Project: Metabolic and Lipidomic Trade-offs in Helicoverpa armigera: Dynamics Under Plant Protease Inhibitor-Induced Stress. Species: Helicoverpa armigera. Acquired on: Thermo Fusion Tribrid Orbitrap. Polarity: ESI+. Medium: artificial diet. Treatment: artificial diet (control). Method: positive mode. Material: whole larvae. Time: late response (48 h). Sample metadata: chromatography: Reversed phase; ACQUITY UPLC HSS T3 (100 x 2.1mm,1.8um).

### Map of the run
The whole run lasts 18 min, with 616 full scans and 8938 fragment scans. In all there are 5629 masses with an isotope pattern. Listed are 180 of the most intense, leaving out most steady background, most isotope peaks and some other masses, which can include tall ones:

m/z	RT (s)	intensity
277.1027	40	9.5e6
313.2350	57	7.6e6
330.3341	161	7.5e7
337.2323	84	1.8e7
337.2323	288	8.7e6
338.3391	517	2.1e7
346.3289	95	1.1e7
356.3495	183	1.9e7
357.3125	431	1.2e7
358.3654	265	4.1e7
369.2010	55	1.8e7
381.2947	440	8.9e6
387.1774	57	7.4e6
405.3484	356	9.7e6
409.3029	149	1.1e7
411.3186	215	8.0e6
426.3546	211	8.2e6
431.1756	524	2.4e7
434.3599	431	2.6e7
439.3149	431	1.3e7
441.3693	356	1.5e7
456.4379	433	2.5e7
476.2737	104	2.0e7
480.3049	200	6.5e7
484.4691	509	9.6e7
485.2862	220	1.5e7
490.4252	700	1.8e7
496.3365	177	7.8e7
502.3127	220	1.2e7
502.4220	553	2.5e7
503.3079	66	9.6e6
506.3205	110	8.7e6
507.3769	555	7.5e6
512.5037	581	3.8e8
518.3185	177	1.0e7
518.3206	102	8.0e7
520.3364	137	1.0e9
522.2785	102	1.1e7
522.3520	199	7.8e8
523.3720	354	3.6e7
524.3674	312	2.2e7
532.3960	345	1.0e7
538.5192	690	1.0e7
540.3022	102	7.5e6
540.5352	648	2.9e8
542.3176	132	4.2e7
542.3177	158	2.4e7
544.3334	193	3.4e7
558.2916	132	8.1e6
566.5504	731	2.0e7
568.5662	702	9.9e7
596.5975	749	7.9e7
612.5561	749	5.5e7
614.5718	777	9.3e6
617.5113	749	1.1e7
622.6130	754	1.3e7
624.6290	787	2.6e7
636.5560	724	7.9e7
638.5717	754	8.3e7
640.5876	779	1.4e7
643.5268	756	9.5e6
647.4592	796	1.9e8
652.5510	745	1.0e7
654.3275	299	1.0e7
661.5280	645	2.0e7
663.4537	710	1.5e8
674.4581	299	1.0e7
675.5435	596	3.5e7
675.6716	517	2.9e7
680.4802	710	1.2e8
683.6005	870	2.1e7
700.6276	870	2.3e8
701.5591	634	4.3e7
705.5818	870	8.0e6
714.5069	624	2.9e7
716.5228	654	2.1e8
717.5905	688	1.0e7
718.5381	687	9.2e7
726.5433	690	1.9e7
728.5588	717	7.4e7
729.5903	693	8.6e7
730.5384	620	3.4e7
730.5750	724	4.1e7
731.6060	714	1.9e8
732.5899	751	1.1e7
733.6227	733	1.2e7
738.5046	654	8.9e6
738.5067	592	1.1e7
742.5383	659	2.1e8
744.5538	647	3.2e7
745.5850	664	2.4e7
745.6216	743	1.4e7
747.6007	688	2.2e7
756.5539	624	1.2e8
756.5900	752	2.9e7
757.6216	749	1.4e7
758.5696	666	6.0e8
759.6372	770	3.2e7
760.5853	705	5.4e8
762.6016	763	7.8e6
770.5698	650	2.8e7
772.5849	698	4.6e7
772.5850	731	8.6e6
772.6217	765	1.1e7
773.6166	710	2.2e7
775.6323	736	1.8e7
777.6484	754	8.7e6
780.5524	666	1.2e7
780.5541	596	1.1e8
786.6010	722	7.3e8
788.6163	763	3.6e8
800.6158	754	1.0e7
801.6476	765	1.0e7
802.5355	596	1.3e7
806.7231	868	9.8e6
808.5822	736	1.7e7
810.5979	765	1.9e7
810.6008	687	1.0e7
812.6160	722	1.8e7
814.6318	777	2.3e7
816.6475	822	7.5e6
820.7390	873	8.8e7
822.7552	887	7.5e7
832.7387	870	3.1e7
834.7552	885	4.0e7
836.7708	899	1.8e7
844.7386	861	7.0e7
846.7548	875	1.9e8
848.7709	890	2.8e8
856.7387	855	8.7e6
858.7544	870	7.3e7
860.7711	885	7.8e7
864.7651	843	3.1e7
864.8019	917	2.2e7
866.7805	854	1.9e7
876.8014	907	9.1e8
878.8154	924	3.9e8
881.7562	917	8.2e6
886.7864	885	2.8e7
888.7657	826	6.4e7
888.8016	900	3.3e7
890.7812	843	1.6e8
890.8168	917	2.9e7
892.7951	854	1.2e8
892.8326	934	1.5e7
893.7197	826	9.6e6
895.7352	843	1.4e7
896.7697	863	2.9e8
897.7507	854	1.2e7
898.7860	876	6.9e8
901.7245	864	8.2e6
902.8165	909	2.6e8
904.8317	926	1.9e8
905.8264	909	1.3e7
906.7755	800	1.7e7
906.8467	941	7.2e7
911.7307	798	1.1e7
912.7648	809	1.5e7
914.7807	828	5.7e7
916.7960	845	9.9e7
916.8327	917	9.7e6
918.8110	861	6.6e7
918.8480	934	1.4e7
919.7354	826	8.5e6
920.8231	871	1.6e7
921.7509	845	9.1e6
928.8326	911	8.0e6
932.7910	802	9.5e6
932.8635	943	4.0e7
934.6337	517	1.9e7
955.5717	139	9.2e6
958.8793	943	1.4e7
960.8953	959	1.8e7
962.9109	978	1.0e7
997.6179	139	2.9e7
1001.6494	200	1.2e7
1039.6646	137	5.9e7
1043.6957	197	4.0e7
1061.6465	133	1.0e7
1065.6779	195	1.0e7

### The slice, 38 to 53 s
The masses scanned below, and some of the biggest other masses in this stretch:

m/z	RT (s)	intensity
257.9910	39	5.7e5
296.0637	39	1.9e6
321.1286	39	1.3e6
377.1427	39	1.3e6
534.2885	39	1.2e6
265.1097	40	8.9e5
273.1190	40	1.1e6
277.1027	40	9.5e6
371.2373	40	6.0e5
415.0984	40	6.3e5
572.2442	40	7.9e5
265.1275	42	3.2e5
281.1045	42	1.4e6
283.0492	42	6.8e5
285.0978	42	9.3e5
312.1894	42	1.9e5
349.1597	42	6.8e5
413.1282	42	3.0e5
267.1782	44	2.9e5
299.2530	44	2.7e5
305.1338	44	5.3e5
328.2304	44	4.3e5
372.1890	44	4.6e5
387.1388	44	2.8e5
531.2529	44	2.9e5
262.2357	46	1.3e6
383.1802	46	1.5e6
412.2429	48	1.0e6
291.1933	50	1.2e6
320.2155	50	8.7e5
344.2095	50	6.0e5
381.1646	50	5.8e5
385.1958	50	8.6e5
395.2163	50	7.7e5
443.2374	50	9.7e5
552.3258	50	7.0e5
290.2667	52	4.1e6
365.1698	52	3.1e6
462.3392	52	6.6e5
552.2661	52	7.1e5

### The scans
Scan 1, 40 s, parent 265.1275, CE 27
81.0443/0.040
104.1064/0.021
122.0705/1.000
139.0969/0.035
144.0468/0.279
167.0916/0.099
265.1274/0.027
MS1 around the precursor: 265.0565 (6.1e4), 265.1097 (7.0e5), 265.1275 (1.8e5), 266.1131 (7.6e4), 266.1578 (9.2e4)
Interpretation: Candidate ion formulas, none certain: C12H17N4O3+ 0.10. The spectrum may be mixed.

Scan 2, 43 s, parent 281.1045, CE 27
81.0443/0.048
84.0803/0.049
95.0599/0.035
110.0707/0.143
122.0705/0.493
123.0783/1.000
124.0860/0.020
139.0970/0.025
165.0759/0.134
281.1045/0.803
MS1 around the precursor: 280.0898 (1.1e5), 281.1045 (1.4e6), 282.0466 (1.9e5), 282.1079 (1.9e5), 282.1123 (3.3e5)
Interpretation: Fragments: 165.0759 C7H9N4O+, 122.0705 C6H8N3+, 110.0707 C5H8N3+, 84.0803 C5H10N+. Ion formula probably C12H17N4O2S+.
Structure candidates for C12H16N4O2S [M+H]+, most likely first:
  Cc1ncc(Cn2c(C)c(CCO)sc2=O)c(N)n1 44%
  other 56%

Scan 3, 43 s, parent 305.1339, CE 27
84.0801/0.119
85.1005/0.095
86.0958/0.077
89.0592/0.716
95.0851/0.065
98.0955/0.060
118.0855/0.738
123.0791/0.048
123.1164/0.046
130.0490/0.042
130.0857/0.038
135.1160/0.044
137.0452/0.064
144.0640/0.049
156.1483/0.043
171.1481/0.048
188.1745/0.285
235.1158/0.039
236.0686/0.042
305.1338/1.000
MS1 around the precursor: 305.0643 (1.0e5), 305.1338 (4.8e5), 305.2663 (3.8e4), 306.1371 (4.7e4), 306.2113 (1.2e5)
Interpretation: Small ions: 118.0855 C5H12NO2+, 89.0592 C4H9O2+, 86.0958 C5H12N+, 85.1005 C6H13+, 84.0801 C5H10N+. Commonly read as 89.0592 (polyethylene glycol unit), 84.0801 (lysine or pipecolate immonium), though other structures fit.

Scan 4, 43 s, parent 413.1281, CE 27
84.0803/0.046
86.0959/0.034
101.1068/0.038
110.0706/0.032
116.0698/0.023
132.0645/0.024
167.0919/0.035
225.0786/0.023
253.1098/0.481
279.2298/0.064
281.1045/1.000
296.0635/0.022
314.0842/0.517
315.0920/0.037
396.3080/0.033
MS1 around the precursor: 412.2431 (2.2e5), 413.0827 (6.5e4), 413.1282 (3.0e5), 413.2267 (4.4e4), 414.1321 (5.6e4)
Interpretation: Candidate ion formulas, none certain: C20H21N4O4S+ 0.23.

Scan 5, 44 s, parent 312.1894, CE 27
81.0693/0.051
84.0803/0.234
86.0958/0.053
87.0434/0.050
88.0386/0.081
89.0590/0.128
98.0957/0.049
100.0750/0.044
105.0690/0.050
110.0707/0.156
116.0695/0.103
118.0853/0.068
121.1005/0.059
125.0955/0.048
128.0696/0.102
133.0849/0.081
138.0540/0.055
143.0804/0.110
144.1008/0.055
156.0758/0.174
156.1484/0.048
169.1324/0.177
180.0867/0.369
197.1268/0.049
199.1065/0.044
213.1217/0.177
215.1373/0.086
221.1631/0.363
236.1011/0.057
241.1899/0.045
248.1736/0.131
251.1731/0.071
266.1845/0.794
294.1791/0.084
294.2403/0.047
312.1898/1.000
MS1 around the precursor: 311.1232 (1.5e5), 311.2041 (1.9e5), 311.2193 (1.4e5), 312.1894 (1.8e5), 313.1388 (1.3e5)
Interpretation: Precursor loses H2O to 294.1791, CH2O2 + H2O to 248.1736. Fragment formulas: 266.1845 C14H24N3O2+, 221.1631 C13H21N2O+, 213.1217 C10H17N2O3+, 169.1324 C9H17N2O+, 156.0758 C6H10N3O2+, 84.0803 C5H10N+. Likely formula C15H25N3O4 ([M+H]+, ion C15H26N3O4+).

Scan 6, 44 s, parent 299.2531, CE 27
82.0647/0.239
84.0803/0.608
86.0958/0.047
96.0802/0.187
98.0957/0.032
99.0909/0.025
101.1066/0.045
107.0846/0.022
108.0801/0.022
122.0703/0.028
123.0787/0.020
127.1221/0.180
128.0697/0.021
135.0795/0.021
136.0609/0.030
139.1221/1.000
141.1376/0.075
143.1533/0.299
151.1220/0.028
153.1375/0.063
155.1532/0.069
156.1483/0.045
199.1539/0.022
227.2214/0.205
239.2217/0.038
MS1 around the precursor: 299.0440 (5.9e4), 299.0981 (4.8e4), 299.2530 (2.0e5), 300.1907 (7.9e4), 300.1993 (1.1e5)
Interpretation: Small ions: 143.1533 C8H19N2+, 139.1221 C8H15N2+, 96.0802 C6H10N+, 84.0803 C5H10N+, 82.0647 C5H8N+. Commonly read as 84.0803 (lysine or pipecolate immonium), though other structures fit. The spectrum may be mixed.

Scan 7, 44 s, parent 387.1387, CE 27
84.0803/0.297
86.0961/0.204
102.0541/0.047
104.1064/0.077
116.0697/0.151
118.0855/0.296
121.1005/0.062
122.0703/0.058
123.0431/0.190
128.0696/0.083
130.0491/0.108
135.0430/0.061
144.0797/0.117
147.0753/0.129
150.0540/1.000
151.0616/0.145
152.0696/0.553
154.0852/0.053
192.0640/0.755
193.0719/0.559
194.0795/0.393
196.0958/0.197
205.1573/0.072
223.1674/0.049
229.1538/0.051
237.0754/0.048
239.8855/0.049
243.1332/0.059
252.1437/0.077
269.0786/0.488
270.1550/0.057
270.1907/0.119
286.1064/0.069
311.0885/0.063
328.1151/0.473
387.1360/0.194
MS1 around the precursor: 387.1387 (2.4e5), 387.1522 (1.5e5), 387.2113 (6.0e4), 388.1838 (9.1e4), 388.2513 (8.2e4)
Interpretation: Small ions: 144.0797 C10H10N+, 118.0855 C5H12NO2+, 116.0697 C5H10NO2+, 86.0961 C5H12N+, 84.0803 C5H10N+. Commonly read as 86.0961 (leucine or isoleucine immonium), 84.0803 (lysine or pipecolate immonium), though other structures fit. The spectrum may be mixed.

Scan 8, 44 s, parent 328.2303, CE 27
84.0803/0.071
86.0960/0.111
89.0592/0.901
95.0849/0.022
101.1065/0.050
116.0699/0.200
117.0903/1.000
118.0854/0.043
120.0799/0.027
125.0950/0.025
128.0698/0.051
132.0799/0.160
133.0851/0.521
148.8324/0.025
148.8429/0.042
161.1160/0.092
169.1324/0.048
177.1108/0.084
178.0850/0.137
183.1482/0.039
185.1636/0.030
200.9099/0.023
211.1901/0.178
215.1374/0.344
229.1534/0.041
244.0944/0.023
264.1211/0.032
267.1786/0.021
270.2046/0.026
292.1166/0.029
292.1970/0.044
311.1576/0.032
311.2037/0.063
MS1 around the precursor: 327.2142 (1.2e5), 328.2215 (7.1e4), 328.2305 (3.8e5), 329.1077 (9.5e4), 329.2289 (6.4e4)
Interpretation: Small ions: 116.0699 C5H10NO2+, 89.0592 C4H9O2+, 86.0960 C5H12N+, 84.0803 C5H10N+. Commonly read as 89.0592 (polyethylene glycol unit), though other structures fit.

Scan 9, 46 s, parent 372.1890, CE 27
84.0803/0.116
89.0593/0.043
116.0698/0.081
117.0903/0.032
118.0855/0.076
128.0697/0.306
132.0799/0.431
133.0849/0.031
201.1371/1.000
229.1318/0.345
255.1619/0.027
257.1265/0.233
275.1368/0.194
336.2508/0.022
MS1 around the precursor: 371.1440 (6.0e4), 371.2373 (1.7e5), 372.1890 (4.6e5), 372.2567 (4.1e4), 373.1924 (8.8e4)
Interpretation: Fragment formulas: 229.1318 C14H17N2O+, 201.1371 C13H17N2+, 132.0799 C9H10N+, 128.0697 C6H10NO2+. Likely formula C20H25N3O4 ([M+H]+, ion C20H26N3O4+). Likely class: Carboxylic acids and derivatives.
Structure candidates for C20H25N3O4 [M+H]+, most likely first:
  O=C(O)C1CCCN1C(=O)C(Cc1ccccc1)N1CN2CCCC2C1=O (in silico) 10%
  other 90%

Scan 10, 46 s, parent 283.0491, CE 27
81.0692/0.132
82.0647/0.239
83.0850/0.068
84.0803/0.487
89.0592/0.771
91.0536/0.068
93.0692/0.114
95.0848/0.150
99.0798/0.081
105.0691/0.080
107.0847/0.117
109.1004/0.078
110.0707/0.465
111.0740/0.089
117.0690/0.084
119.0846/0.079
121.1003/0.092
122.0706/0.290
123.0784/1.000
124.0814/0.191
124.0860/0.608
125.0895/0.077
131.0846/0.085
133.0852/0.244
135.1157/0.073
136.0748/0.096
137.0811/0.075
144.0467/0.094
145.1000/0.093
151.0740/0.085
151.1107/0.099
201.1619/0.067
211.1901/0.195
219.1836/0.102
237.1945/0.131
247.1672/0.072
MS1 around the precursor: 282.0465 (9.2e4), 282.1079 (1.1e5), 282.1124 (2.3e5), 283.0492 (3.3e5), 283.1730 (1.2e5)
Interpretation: Small ions: 107.0847 C8H11+, 95.0848 C7H11+, 89.0592 C4H9O2+, 82.0647 C5H8N+, 81.0692 C6H9+. Commonly read as 89.0592 (polyethylene glycol unit), though other structures fit. Candidate ion formulas, none certain: C10H11N4O4S+ 0.35. The spectrum may be mixed.

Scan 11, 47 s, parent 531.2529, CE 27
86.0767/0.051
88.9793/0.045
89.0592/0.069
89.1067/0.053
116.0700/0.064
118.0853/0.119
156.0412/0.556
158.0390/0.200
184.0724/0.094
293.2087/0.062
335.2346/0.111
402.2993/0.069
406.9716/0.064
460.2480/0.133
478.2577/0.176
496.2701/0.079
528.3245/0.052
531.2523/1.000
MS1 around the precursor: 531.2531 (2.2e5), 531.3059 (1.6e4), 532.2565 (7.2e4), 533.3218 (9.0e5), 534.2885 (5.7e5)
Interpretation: Small ions: 118.0853 C5H12NO2+, 116.0700 C5H10NO2+, 89.1067 C4H13N2+, 89.0592 C4H9O2+.

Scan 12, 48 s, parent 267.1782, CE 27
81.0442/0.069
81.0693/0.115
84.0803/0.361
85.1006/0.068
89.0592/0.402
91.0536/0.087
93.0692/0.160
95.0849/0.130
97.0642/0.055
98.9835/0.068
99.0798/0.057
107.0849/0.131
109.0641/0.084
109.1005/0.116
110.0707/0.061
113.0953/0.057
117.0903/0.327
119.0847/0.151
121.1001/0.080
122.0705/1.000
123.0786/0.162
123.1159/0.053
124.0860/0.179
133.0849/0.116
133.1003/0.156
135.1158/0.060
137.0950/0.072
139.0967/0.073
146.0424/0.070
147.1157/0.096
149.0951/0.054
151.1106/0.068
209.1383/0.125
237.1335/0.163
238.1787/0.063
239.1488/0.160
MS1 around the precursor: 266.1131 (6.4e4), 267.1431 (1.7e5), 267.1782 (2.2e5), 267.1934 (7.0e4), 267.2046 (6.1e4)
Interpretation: Small ions: 133.1003 C10H13+, 119.0847 C9H11+, 93.0692 C7H9+, 89.0592 C4H9O2+, 84.0803 C5H10N+. Commonly read as 89.0592 (polyethylene glycol unit), 84.0803 (lysine or pipecolate immonium), though other structures fit. The spectrum may be mixed.

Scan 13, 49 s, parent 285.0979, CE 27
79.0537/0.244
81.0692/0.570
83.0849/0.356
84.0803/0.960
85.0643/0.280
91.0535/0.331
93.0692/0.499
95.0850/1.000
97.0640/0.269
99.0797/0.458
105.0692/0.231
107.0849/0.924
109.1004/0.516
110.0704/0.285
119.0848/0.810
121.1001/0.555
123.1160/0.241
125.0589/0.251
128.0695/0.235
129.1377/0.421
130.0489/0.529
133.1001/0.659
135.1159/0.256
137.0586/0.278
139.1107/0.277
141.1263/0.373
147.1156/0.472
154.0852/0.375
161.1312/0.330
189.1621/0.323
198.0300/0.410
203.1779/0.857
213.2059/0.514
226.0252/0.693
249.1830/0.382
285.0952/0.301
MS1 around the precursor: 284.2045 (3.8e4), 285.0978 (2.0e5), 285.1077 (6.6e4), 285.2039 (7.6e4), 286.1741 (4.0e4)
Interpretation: Small ions: 133.1001 C10H13+, 119.0848 C9H11+, 107.0849 C8H11+, 95.0850 C7H11+, 84.0803 C5H10N+. Commonly read as 84.0803 (lysine or pipecolate immonium), though other structures fit. Candidate ion formulas, none certain: C14H13N4O3+ 0.20.

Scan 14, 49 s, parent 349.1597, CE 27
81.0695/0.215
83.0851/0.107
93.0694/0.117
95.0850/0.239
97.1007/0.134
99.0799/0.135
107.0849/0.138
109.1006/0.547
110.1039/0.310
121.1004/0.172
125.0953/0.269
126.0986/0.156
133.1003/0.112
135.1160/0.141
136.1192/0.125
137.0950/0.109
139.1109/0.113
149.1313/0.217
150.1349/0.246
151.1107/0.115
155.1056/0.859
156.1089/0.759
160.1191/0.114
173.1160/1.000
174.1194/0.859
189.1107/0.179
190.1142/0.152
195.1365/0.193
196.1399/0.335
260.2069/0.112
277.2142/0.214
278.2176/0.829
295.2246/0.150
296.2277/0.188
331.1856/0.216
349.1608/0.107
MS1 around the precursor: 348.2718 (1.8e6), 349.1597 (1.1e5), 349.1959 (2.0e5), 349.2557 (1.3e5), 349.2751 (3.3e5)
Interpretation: Small ions: 149.1313 C11H17+, 121.1004 C9H13+, 109.1006 C8H13+, 95.0850 C7H11+, 81.0695 C6H9+. The spectrum may be mixed.

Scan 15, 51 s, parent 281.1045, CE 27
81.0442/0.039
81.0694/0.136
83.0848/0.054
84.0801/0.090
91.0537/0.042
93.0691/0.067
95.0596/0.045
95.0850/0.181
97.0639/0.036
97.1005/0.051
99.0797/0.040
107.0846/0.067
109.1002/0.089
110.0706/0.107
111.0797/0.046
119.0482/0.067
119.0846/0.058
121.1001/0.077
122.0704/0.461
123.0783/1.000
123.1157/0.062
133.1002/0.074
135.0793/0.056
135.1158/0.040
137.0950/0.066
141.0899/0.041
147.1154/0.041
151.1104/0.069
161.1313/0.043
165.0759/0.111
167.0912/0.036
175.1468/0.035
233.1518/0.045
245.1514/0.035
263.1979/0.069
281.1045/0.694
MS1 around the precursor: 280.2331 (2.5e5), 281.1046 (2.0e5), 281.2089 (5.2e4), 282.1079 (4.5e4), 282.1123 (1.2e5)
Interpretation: Small ions: 133.1002 C10H13+, 109.1002 C8H13+, 95.0850 C7H11+, 84.0801 C5H10N+, 81.0694 C6H9+. Candidate ion formulas, none certain: C15H13N4O2+ 0.10. The spectrum may be mixed.

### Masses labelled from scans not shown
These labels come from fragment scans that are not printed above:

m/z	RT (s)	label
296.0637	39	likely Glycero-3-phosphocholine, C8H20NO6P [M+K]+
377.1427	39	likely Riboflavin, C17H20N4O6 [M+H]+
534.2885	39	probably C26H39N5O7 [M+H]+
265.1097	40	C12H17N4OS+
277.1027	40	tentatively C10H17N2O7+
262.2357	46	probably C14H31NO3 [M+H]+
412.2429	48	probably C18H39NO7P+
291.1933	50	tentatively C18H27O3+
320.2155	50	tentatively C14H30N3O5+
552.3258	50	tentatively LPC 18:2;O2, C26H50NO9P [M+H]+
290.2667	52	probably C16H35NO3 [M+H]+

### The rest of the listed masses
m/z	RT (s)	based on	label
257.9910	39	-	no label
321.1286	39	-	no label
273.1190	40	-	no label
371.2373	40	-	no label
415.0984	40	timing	probably [M+K]+ of the molecule that gives 377.1427 (likely Riboflavin)
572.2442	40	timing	probably [M+K]+ of the molecule that gives 534.2885 (C26H39N5O7)
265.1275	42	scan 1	no label
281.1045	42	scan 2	tentatively C12H17N4O2S+
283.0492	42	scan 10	no label
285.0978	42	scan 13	no label
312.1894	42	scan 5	probably C15H25N3O4 [M+H]+
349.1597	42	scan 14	no label
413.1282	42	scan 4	no label
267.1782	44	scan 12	no label
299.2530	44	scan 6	no label
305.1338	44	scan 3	no label
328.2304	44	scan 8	no label
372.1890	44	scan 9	probably C20H25N3O4 [M+H]+
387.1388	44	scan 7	no label
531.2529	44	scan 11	no label
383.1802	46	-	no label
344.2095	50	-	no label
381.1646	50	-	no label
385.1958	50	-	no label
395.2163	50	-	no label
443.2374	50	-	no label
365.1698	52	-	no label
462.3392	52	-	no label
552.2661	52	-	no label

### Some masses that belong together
- At 39 s, 2 masses probably come from one molecule, likely Riboflavin (C17H20N4O6): 377.1427 [M+H]+ and 415.0984 [M+K]+.
- At 39 s, 2 masses probably come from one molecule, C26H39N5O7: 534.2885 [M+H]+ and 572.2442 [M+K]+.